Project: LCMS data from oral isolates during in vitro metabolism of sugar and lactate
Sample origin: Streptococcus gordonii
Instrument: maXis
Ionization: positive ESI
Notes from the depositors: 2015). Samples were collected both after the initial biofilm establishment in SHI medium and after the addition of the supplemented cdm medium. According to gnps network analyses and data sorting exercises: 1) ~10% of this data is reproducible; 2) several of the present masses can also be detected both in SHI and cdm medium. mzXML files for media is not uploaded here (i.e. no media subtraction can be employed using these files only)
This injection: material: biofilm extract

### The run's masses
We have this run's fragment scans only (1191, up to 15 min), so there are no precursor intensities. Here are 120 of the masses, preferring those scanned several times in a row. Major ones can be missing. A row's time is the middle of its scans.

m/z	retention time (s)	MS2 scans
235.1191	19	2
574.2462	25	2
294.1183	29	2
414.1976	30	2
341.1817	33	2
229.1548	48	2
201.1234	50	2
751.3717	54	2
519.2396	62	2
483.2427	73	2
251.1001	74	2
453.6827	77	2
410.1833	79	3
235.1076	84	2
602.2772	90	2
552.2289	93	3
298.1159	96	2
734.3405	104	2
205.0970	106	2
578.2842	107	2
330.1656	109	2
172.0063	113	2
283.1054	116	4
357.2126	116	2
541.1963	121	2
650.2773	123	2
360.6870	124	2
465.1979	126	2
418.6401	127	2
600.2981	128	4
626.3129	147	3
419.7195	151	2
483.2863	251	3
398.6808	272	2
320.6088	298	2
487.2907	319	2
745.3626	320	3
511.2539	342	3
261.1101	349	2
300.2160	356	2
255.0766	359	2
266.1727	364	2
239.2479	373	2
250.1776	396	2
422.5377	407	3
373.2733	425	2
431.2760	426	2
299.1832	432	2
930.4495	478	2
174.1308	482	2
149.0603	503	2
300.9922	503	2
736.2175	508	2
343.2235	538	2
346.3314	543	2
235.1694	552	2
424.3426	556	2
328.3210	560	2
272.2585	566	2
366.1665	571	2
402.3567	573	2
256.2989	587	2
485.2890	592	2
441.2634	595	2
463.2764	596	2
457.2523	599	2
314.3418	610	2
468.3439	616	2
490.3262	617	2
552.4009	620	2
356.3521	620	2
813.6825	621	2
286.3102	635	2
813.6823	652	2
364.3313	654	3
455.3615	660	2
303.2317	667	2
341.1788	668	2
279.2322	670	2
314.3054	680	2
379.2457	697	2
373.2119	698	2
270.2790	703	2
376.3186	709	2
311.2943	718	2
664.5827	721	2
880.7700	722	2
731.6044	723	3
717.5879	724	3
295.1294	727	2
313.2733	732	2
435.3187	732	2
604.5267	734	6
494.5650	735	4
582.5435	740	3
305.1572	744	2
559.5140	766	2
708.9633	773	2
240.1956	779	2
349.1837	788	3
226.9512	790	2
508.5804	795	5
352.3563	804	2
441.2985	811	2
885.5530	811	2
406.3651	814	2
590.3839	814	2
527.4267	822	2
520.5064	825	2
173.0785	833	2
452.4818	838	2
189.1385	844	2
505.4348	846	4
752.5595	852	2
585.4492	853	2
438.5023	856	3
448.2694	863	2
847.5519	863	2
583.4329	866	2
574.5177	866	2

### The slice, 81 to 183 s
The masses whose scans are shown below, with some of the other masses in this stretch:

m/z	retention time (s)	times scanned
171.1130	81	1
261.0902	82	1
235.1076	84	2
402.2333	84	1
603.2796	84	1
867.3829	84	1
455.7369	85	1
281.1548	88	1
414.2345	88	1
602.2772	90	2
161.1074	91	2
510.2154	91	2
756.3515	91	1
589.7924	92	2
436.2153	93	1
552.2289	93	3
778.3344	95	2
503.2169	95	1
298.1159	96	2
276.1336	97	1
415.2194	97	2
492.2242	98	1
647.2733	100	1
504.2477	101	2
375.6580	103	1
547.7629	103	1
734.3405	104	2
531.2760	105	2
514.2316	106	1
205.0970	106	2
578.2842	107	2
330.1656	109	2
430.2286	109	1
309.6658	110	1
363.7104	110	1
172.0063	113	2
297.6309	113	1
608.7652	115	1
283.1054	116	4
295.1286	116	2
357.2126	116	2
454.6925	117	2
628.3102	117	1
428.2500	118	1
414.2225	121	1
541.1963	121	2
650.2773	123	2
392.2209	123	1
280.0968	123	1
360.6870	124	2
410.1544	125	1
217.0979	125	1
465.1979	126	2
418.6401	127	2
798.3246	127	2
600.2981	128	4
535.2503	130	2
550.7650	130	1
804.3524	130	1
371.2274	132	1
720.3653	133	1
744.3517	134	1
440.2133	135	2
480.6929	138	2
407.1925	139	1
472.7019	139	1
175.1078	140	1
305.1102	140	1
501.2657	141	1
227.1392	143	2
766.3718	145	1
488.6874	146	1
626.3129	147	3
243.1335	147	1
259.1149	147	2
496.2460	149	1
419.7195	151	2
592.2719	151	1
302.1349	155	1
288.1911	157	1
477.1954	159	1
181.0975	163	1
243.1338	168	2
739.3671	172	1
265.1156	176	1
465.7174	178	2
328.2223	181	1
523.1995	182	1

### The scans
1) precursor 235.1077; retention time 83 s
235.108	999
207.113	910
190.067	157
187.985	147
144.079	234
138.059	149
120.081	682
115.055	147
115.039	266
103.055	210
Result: Tentative composition C12H15N2O3+.

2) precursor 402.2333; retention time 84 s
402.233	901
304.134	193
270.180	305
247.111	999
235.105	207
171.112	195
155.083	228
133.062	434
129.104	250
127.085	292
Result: Tentative composition C17H32N5O6+. The call may need more than this one scan. Confidence 0.54.
Peak assignments: 155.083 C12H11+; 171.112 C8H15N2O2+; 235.105 C7H15N4O5+; 270.180 C13H24N3O3+; 402.233 C17H32N5O6+ (precursor)

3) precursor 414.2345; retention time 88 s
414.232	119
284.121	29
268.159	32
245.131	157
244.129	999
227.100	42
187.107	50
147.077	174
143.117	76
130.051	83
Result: C18H32N5O6+; most likely C18H31N5O6 as [M+H]+. No structure assigned. Confidence 0.95. Class: Polypeptides.
Candidates for C18H31N5O6 [M+H]+, with the chance of each: CCC(C)C(NC(=O)CN)C(=O)N1CCCC1C(=O)NC(CCC(N)=O)C(=O)O (in silico), p=11%; CC(C)CC(NC(=O)CN)C(=O)N1CCCC1C(=O)NC(CCC(N)=O)C(=O)O (in silico), p=5%; other, p=84%
Peak assignments: 130.051 C5H8NO3+; 143.117 C7H15N2O+; 147.077 C5H11N2O3+; 187.107 C8H15N2O3+; 244.129 C10H18N3O4+; 414.232 C18H32N5O6+ (precursor)

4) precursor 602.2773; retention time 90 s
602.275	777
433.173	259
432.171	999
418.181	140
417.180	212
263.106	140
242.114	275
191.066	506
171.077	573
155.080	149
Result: Tentative composition C24H40N7O11+. This scan alone may not settle the call. Confidence 0.72.
Peak assignments: 155.080 C7H11N2O2+; 171.077 C7H11N2O3+; 417.180 C13H29N4O11+; 602.275 C24H40N7O11+ (precursor)

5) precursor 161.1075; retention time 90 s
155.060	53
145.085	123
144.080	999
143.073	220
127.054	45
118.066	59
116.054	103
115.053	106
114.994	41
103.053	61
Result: Likely Tryptamine, NCCc1c[nH]c2ccccc12 (C10H12N2, [M+H]+). Confidence 0.78. Class: Indoles and derivatives. This scan alone may not settle the call.
Candidates for C10H12N2 [M+H]+, with the chance of each: Tryptamine, NCCc1c[nH]c2ccccc12, p=78%; other, p=22%
Peak assignments: 103.053 C8H7+ loss of C2H6N2; 115.053 C9H7+ loss of CH6N2; 118.066 C8H8N+ loss of C2H5N; 144.080 C10H10N+ loss of NH3

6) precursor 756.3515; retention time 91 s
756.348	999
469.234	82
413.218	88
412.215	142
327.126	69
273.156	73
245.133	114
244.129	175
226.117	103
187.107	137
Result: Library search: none. Formula: undetermined.

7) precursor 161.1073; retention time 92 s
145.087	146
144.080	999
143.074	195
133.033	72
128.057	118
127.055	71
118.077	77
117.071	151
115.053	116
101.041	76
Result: Likely Tryptamine, NCCc1c[nH]c2ccccc12 (C10H12N2, [M+H]+). Confidence 0.77. Class: Indoles and derivatives. This scan alone may not settle the call.
Candidates for C10H12N2 [M+H]+, with the chance of each: Tryptamine, NCCc1c[nH]c2ccccc12, p=77%; other, p=23%
Peak assignments: 115.053 C9H7+ loss of CH6N2; 117.071 C9H9+ loss of CH4N2; 144.080 C10H10N+ loss of NH3

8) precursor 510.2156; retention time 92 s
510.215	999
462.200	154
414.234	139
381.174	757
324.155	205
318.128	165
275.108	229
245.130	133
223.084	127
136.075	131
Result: Tentative composition C24H33N5NaO4S+. This ion alone may not settle the call. Confidence 0.51.
Peak assignments: 136.075 C8H10NO+; 510.215 C24H33N5NaO4S+ (precursor)

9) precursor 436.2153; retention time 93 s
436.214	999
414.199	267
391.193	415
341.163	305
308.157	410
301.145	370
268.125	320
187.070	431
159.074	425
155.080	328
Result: Comes out with scan 3, and together they fit one molecule, C18H31N5O6, as [M+H]+ there and [M+Na]+ here. That would make the ion C18H31N5NaO6+.
Peak assignments: 341.163 C18H21N4O3+; 391.193 C17H28N4NaO5+ loss of CH3NO; 436.214 C18H31N5NaO6+ (precursor)

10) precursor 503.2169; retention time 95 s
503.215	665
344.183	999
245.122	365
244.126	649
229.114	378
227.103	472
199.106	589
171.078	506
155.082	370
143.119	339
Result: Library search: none. Formula: undetermined. By mass alone: 143.119 C7H15N2O+.

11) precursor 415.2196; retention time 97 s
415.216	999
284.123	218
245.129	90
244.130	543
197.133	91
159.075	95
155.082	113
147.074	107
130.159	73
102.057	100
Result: Tentative composition C18H31N4O7+. The call may need more than this one scan. Confidence 0.57.
Peak assignments: 102.057 C4H8NO2+; 130.159 C8H20N+; 155.082 C7H11N2O2+; 159.075 C6H11N2O3+; 197.133 C15H17+; 244.130 C10H18N3O4+; 284.123 C12H18N3O5+; 415.216 C18H31N4O7+ (precursor)

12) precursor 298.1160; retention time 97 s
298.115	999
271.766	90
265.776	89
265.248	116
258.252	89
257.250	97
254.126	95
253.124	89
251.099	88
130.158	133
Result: The ion is C14H17N3NaO3+. This ion alone may not settle the call.

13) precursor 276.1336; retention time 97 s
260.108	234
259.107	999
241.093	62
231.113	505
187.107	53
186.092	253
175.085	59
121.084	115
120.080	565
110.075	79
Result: Tentatively Cyclo(S-Phe-S-Gln), NC(=O)CCC1NC(=O)C(Cc2ccccc2)NC1=O or a related isomer (C14H17N3O3, [M+H]+). Confidence 0.60. Class: Carboxylic acids and derivatives.
Peak assignments: 120.080 C8H10N+; 175.085 C10H11N2O+; 186.092 C12H12NO+ loss of C2H6N2O2; 187.107 C8H15N2O3+ loss of C6H3N; 231.113 C13H15N2O2+ loss of CH3NO; 259.107 C14H15N2O3+ loss of NH3

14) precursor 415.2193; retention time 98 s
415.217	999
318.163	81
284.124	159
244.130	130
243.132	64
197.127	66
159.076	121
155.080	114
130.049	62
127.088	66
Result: Tentative composition C18H31N4O7+. The call may need more than this one scan. Confidence 0.64.
Peak assignments: 127.088 C6H11N2O+; 130.049 C5H8NO3+; 155.080 C7H11N2O2+; 159.076 C6H11N2O3+; 197.127 C10H17N2O2+; 243.132 C11H19N2O4+; 318.163 C13H24N3O6+ loss of C5H7NO; 415.217 C18H31N4O7+ (precursor)

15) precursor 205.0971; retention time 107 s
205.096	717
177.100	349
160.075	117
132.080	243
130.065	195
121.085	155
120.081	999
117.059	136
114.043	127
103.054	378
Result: C11H13N2O2+; most likely C11H12N2O2 as [M+H]+. No structure assigned. Confidence 0.93.
Candidates for C11H12N2O2 [M+H]+, with the chance of each: O=C1CNC(=O)C(Cc2ccccc2)N1, p=42%; 5-benzyl-1,3-diazinane-4,6-dione, O=C1NCNC(=O)C1Cc1ccccc1, p=3%; other, p=55%
Peak assignments: 103.054 C8H7+; 120.081 C8H10N+ loss of C3H3NO2; 130.065 C9H8N+ loss of C2H5NO2; 132.080 C9H10N+ loss of C2H3NO2; 160.075 C10H10NO+ loss of CH3NO; 177.100 C10H13N2O+ loss of CO; 205.096 C11H13N2O2+ (precursor)

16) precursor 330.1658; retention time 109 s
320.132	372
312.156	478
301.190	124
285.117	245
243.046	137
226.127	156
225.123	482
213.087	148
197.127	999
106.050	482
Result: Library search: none. Ranked ion formulas (unconfirmed): C14H24N3O6+, score 0.18. Precursor loses H2O to 312.156.

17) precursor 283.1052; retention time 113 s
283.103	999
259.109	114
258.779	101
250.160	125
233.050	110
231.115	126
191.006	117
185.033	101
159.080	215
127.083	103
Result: Tentative composition C14H16N2NaO3+. This ion alone may not settle the call.

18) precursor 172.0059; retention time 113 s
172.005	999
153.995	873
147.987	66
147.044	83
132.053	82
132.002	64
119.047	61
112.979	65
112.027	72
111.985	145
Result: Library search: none. Ranked ion formulas (unconfirmed): C6H6NO3S+, score 0.63. Top candidate: [M+H]+ of C6H5NO3S. If C6H6NO3S+: assigned ions: 153.995 C6H4NO2S+, 111.985 C4H2NOS+. Precursor loses H2O to 153.995, C2H4O2 to 111.985.

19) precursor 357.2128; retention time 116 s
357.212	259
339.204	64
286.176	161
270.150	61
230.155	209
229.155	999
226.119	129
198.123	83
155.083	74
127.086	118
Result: Tentative composition C16H29N4O5+. Confidence 0.63.
Candidates for C16H28N4O5 [M+H]+, with the chance of each: CCC(C)C(NC(=O)C1CCCN1C(=O)CNC(=O)C(C)N)C(=O)O, p=18%; Gln-Pro-Ile, CCC(C)C(NC(=O)C1CCCN1C(=O)C(N)CCC(N)=O)C(=O)O, p=8%; other, p=74%
Peak assignments: 127.086 C6H11N2O+; 155.083 C7H11N2O2+; 198.123 C9H16N3O2+; 226.119 C10H16N3O3+; 229.155 C11H21N2O3+; 230.155 C15H20NO+; 286.176 C13H24N3O4+ loss of C3H5NO; 339.204 C16H27N4O4+ loss of H2O; 357.212 C16H29N4O5+ (precursor)

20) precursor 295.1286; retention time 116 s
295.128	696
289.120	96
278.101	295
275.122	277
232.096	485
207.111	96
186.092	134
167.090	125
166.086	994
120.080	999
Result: Tentatively Glutamylphenylalanine, NC(CCC(=O)NC(Cc1ccccc1)C(=O)O)C(=O)O (C14H18N2O5, [M+H]+). Confidence 0.61. Class: Carboxylic acids and derivatives.
Candidates for C14H18N2O5 [M+H]+, with the chance of each: Glutamylphenylalanine, NC(CCC(=O)NC(Cc1ccccc1)C(=O)O)C(=O)O, p=61%; other, p=39%
Peak assignments: 120.080 C8H10N+; 166.086 C9H12NO2+; 186.092 C12H12NO+; 207.111 C11H15N2O2+ loss of C3H4O3; 232.096 C13H14NO3+ loss of CH5NO2; 278.101 C14H16NO5+ loss of NH3; 295.128 C14H19N2O5+ (precursor)

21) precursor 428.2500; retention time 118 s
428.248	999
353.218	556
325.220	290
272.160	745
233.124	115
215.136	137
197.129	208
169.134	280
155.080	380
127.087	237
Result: Tentative composition C19H34N5O6+. Confidence 0.58.
Candidates for C19H33N5O6 [M+H]+, with the chance of each: CC(C)C(N)C(=O)N1CCCC1C(=O)NCC(=O)NC(C(=O)NCC(=O)O)C(C)C, p=48%; other, p=52%
Peak assignments: 127.087 C6H11N2O+; 169.134 C9H17N2O+; 197.129 C10H17N2O2+; 233.124 C8H17N4O4+; 272.160 C12H22N3O4+; 353.218 C17H29N4O4+ loss of C2H5NO2; 428.248 C19H34N5O6+ (precursor)

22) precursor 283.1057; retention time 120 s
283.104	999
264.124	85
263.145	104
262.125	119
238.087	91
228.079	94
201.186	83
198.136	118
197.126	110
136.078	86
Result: The ion is C14H16N2NaO3+. This ion alone may not settle the call.

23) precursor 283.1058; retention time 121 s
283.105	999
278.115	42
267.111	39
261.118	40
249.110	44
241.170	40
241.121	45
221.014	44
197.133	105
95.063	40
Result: The ion is C14H16N2NaO3+. This ion alone may not settle the call.

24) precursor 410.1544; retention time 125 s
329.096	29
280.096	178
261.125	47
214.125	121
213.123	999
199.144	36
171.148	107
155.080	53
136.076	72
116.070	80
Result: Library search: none. Ranked ion formulas (unconfirmed): C22H24N3O3S+, score 0.45. By mass alone: 116.070 C5H10NO2+.

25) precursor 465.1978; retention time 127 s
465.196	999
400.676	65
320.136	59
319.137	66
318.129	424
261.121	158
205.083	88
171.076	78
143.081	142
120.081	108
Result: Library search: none. Formula: undetermined. Precursor loses C6H10O4 to 319.137.

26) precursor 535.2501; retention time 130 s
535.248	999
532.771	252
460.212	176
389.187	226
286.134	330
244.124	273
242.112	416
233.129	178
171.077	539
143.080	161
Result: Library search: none. Formula: undetermined. Precursor loses C2H5NO2 to 460.212, C6H10O4 to 389.187.

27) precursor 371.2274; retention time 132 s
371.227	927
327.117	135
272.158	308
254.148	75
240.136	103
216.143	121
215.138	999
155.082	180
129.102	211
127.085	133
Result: C17H31N4O5+; most likely C17H30N4O5 as [M+H]+. No structure assigned. Confidence 0.92.
Candidates for C17H30N4O5 [M+H]+, with the chance of each: CC(C)C(N)C(=O)NCC(=O)N1CCCC1C(=O)NC(C(=O)O)C(C)C (in silico), p=22%; other, p=78%
Peak assignments: 127.085 C6H11N2O+; 129.102 C6H13N2O+; 155.082 C7H11N2O2+; 215.138 C10H19N2O3+; 254.148 C12H20N3O3+; 272.158 C12H22N3O4+ loss of C5H9NO; 371.227 C17H31N4O5+ (precursor)

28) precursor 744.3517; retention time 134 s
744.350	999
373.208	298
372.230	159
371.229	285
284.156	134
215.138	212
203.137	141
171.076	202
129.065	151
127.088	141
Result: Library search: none. Formula: undetermined.

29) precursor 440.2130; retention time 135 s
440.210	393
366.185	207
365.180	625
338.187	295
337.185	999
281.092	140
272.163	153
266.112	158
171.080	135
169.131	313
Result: Tentative composition C19H30N5O7+. The call may need more than this one scan. Confidence 0.56.
Candidates for C19H29N5O7 [M+H]+, with the chance of each: NCC(=O)N1CCCC1C(=O)N1CC(O)CC1C(=O)NCC(=O)N1CCCC1C(=O)O, p=38%; other, p=62%
Peak assignments: 171.080 C12H11O+; 272.163 C17H22NO2+; 281.092 C16H13N2O3+; 337.185 C16H25N4O4+; 365.180 C17H25N4O5+ loss of C2H5NO2; 440.210 C19H30N5O7+ (precursor)

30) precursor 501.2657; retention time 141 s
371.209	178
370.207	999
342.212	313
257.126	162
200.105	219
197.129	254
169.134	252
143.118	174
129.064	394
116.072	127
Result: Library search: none. Formula: undetermined. By mass alone: 116.072 C5H10NO2+.

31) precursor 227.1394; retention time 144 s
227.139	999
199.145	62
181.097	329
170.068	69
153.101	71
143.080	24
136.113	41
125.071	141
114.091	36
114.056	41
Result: C11H19N2O3+; most likely C11H18N2O3 as [M+H]+. No structure assigned. Confidence 0.94. Class: Carboxylic acids and derivatives.
Peak assignments: 114.056 C5H8NO2+; 114.091 C6H12NO+; 125.071 C6H9N2O+; 136.113 C9H14N+ loss of C2H5NO3; 143.080 C6H11N2O2+ loss of C5H8O; 153.101 C8H13N2O+ loss of C3H6O2; 181.097 C9H13N2O2+ loss of C2H6O; 199.145 C10H19N2O2+ loss of CO; 227.139 C11H19N2O3+ (precursor)

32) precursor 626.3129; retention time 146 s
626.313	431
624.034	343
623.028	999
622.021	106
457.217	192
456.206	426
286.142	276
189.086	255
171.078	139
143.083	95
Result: Tentative composition C27H44N7O10+.

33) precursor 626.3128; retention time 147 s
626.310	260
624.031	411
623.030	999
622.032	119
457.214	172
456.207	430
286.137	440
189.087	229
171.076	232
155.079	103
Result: Tentative composition C27H44N7O10+. Confidence 0.59.
Peak assignments: 171.076 C7H11N2O3+; 457.214 C21H33N2O9+; 626.310 C27H44N7O10+ (precursor)

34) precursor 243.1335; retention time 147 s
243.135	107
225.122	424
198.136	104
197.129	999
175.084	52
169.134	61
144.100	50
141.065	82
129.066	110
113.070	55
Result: C11H19N2O4+; most likely C11H18N2O4 as [M+H]+. No structure assigned. Confidence 0.84.
Peak assignments: 113.070 C5H9N2O+; 129.066 C5H9N2O2+; 141.065 C6H9N2O2+; 144.100 C7H14NO2+ loss of C4H5NO2; 169.134 C9H17N2O+ loss of C2H2O3; 197.129 C10H17N2O2+ loss of CH2O2; 225.122 C11H17N2O3+ loss of H2O; 243.135 C11H19N2O4+ (precursor)

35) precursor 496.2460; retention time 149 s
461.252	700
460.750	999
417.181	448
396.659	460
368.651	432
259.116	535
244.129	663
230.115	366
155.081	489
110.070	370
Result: Tentative composition C25H33F3N3O4+. Confidence 0.78.
Peak assignments: 110.070 C5H8N3+; 417.181 C23H24F3N2O2+

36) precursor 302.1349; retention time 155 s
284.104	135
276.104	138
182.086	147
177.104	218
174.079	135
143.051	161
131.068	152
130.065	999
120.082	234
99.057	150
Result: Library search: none. Formula: undetermined. Precursor loses C8H13NO5 to 99.057. By mass alone: 99.057 C4H7N2O+.

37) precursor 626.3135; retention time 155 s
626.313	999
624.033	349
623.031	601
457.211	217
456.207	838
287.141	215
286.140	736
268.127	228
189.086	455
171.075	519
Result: Tentative composition C27H44N7O10+. Confidence 0.59.
Peak assignments: 171.075 C7H11N2O3+; 626.313 C27H44N7O10+ (precursor)

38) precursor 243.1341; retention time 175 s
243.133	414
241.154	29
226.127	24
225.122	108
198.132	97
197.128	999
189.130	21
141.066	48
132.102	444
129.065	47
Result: The ion is C11H19N2O4+. Confidence 1.00. Class: Carboxylic acids and derivatives.
Peak assignments: 129.065 C5H9N2O2+; 132.102 C6H14NO2+; 141.066 C6H9N2O2+; 197.128 C10H17N2O2+ loss of CH2O2; 225.122 C11H17N2O3+ loss of H2O; 243.133 C11H19N2O4+ (precursor)

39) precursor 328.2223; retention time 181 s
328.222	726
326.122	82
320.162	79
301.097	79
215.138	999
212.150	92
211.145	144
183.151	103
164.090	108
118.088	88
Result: C16H30N3O4+; most likely C16H29N3O4 as [M+H]+. No structure assigned. Confidence 0.75.
Candidates for C16H29N3O4 [M+H]+, with the chance of each: Ile-Pro-Val, CCC(C)C(N)C(=O)N1CCCC1C(=O)NC(C(=O)O)C(C)C, p=43%; Leu-Pro-Val, CC(C)CC(N)C(=O)N1CCCC1C(=O)NC(C(=O)O)C(C)C, p=4%; other, p=53%
Peak assignments: 164.090 C6H14NO4+; 211.145 C11H19N2O2+; 215.138 C10H19N2O3+; 328.222 C16H30N3O4+ (precursor)

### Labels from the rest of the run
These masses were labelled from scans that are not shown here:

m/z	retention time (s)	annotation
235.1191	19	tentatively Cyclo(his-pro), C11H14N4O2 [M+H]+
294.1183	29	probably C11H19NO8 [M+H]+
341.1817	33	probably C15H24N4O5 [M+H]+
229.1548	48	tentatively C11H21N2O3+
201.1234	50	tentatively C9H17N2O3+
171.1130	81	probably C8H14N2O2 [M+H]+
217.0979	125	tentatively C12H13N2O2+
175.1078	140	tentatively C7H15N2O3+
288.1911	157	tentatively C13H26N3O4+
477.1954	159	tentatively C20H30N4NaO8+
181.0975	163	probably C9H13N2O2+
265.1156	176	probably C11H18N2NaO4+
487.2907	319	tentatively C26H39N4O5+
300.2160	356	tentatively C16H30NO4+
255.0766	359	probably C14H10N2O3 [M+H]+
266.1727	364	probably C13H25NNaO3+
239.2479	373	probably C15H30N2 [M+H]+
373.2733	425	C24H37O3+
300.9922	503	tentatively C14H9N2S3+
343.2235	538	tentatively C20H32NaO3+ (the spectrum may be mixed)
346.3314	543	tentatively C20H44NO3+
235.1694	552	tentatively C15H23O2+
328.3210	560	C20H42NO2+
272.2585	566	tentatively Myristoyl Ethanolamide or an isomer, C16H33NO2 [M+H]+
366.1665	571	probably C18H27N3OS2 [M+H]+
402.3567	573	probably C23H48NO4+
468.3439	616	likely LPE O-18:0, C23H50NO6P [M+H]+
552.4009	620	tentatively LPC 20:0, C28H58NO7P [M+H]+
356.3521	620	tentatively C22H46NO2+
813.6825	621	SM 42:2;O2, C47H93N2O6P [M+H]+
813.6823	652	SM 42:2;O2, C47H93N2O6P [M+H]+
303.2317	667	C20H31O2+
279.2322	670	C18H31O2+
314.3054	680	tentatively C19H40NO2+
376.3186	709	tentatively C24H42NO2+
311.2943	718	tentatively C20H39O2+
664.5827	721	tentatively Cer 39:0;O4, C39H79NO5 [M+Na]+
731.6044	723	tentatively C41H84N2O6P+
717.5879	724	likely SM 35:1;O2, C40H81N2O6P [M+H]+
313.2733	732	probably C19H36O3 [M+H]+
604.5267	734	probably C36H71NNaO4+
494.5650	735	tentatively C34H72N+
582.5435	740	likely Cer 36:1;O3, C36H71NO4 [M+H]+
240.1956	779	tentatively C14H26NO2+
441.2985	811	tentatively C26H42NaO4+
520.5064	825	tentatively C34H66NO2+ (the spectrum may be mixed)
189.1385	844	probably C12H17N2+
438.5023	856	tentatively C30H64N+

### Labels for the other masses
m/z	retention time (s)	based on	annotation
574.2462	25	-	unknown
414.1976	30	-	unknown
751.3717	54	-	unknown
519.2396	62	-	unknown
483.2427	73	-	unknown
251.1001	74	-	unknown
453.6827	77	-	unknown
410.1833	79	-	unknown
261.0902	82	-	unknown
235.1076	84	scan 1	tentatively C12H15N2O3+
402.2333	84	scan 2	tentatively C17H32N5O6+
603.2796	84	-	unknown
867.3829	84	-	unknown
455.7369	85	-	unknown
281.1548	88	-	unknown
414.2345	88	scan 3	probably C18H31N5O6 [M+H]+
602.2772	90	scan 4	tentatively C24H40N7O11+
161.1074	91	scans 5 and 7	likely Tryptamine, C10H12N2 [M+H]+
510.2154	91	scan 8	tentatively C24H33N5NaO4S+
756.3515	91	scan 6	unknown
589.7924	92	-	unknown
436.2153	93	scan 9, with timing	probably [M+Na]+ of the molecule that gives 414.2345 (C18H31N5O6)
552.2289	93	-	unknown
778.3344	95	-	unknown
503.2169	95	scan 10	unknown
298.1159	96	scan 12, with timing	probably [M+Na]+ of the molecule that gives 276.1336 (tentatively Cyclo(S-Phe-S-Gln) or an isomer)
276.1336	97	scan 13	tentatively Cyclo(S-Phe-S-Gln) or an isomer, C14H17N3O3 [M+H]+
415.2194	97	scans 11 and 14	tentatively C18H31N4O7+
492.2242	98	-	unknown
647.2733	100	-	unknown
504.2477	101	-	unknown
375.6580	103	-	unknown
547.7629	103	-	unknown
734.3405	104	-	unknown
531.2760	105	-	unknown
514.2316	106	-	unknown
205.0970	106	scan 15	probably C11H12N2O2 [M+H]+
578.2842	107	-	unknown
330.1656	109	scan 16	unknown
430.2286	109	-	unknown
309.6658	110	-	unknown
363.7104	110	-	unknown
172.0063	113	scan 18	unknown
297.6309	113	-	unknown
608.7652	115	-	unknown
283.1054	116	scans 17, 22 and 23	tentatively C14H16N2NaO3+
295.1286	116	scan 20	tentatively Glutamylphenylalanine, C14H18N2O5 [M+H]+
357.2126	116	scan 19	tentatively C16H29N4O5+
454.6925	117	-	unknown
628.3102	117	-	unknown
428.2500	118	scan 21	tentatively C19H34N5O6+
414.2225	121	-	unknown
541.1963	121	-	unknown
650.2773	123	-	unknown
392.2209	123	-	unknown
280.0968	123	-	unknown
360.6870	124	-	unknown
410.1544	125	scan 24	unknown
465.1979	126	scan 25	unknown
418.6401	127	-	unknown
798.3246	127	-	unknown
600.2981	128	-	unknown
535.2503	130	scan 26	unknown
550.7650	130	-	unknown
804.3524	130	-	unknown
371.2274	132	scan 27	probably C17H30N4O5 [M+H]+
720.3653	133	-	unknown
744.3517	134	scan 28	unknown
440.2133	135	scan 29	tentatively C19H30N5O7+
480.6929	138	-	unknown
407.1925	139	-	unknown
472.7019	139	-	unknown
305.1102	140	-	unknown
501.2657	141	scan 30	unknown
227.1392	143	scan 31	probably C11H18N2O3 [M+H]+
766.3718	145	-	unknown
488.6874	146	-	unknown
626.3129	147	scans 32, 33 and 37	tentatively C27H44N7O10+
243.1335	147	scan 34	probably C11H18N2O4 [M+H]+
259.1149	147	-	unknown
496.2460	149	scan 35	tentatively C25H33F3N3O4+
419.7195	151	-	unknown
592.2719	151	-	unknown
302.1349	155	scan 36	unknown
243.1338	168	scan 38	C11H19N2O4+
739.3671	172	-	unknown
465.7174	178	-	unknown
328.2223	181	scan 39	probably C16H29N3O4 [M+H]+
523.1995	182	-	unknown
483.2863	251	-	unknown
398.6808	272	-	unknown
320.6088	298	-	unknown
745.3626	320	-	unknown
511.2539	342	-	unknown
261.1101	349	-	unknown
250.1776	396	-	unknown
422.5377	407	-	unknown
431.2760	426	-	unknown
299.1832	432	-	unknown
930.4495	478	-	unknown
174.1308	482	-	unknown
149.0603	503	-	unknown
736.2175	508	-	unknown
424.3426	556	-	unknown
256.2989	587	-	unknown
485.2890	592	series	likely an ethoxylated polymer, in a series 44.026 Da apart in neutral mass
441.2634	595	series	likely an ethoxylated polymer, in a series 44.026 Da apart in neutral mass
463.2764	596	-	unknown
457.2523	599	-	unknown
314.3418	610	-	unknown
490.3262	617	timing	probably [M+Na]+ of the molecule that gives 468.3439 (likely LPE O-18:0)
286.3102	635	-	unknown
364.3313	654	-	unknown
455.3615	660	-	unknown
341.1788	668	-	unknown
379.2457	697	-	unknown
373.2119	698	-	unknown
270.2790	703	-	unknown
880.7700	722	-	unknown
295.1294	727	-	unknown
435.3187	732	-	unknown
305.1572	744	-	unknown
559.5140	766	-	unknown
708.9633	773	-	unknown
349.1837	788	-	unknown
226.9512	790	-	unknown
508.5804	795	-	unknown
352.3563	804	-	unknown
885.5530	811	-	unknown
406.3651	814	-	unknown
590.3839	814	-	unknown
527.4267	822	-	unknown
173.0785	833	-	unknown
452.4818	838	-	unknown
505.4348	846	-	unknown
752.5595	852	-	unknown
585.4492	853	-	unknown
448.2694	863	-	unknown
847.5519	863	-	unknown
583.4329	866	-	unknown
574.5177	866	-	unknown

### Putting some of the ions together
- At 88 s, 2 masses probably come from one molecule, C18H31N5O6: 414.2345 [M+H]+ and 436.2153 [M+Na]+.
- At 97 s, 2 masses probably come from one molecule, tentatively Cyclo(S-Phe-S-Gln) or an isomer (C14H17N3O3): 276.1336 [M+H]+ and 298.1159 [M+Na]+.
- At 616 s, 2 masses probably come from one molecule, likely LPE O-18:0 (C23H50NO6P): 468.3439 [M+H]+ and 490.3262 [M+Na]+.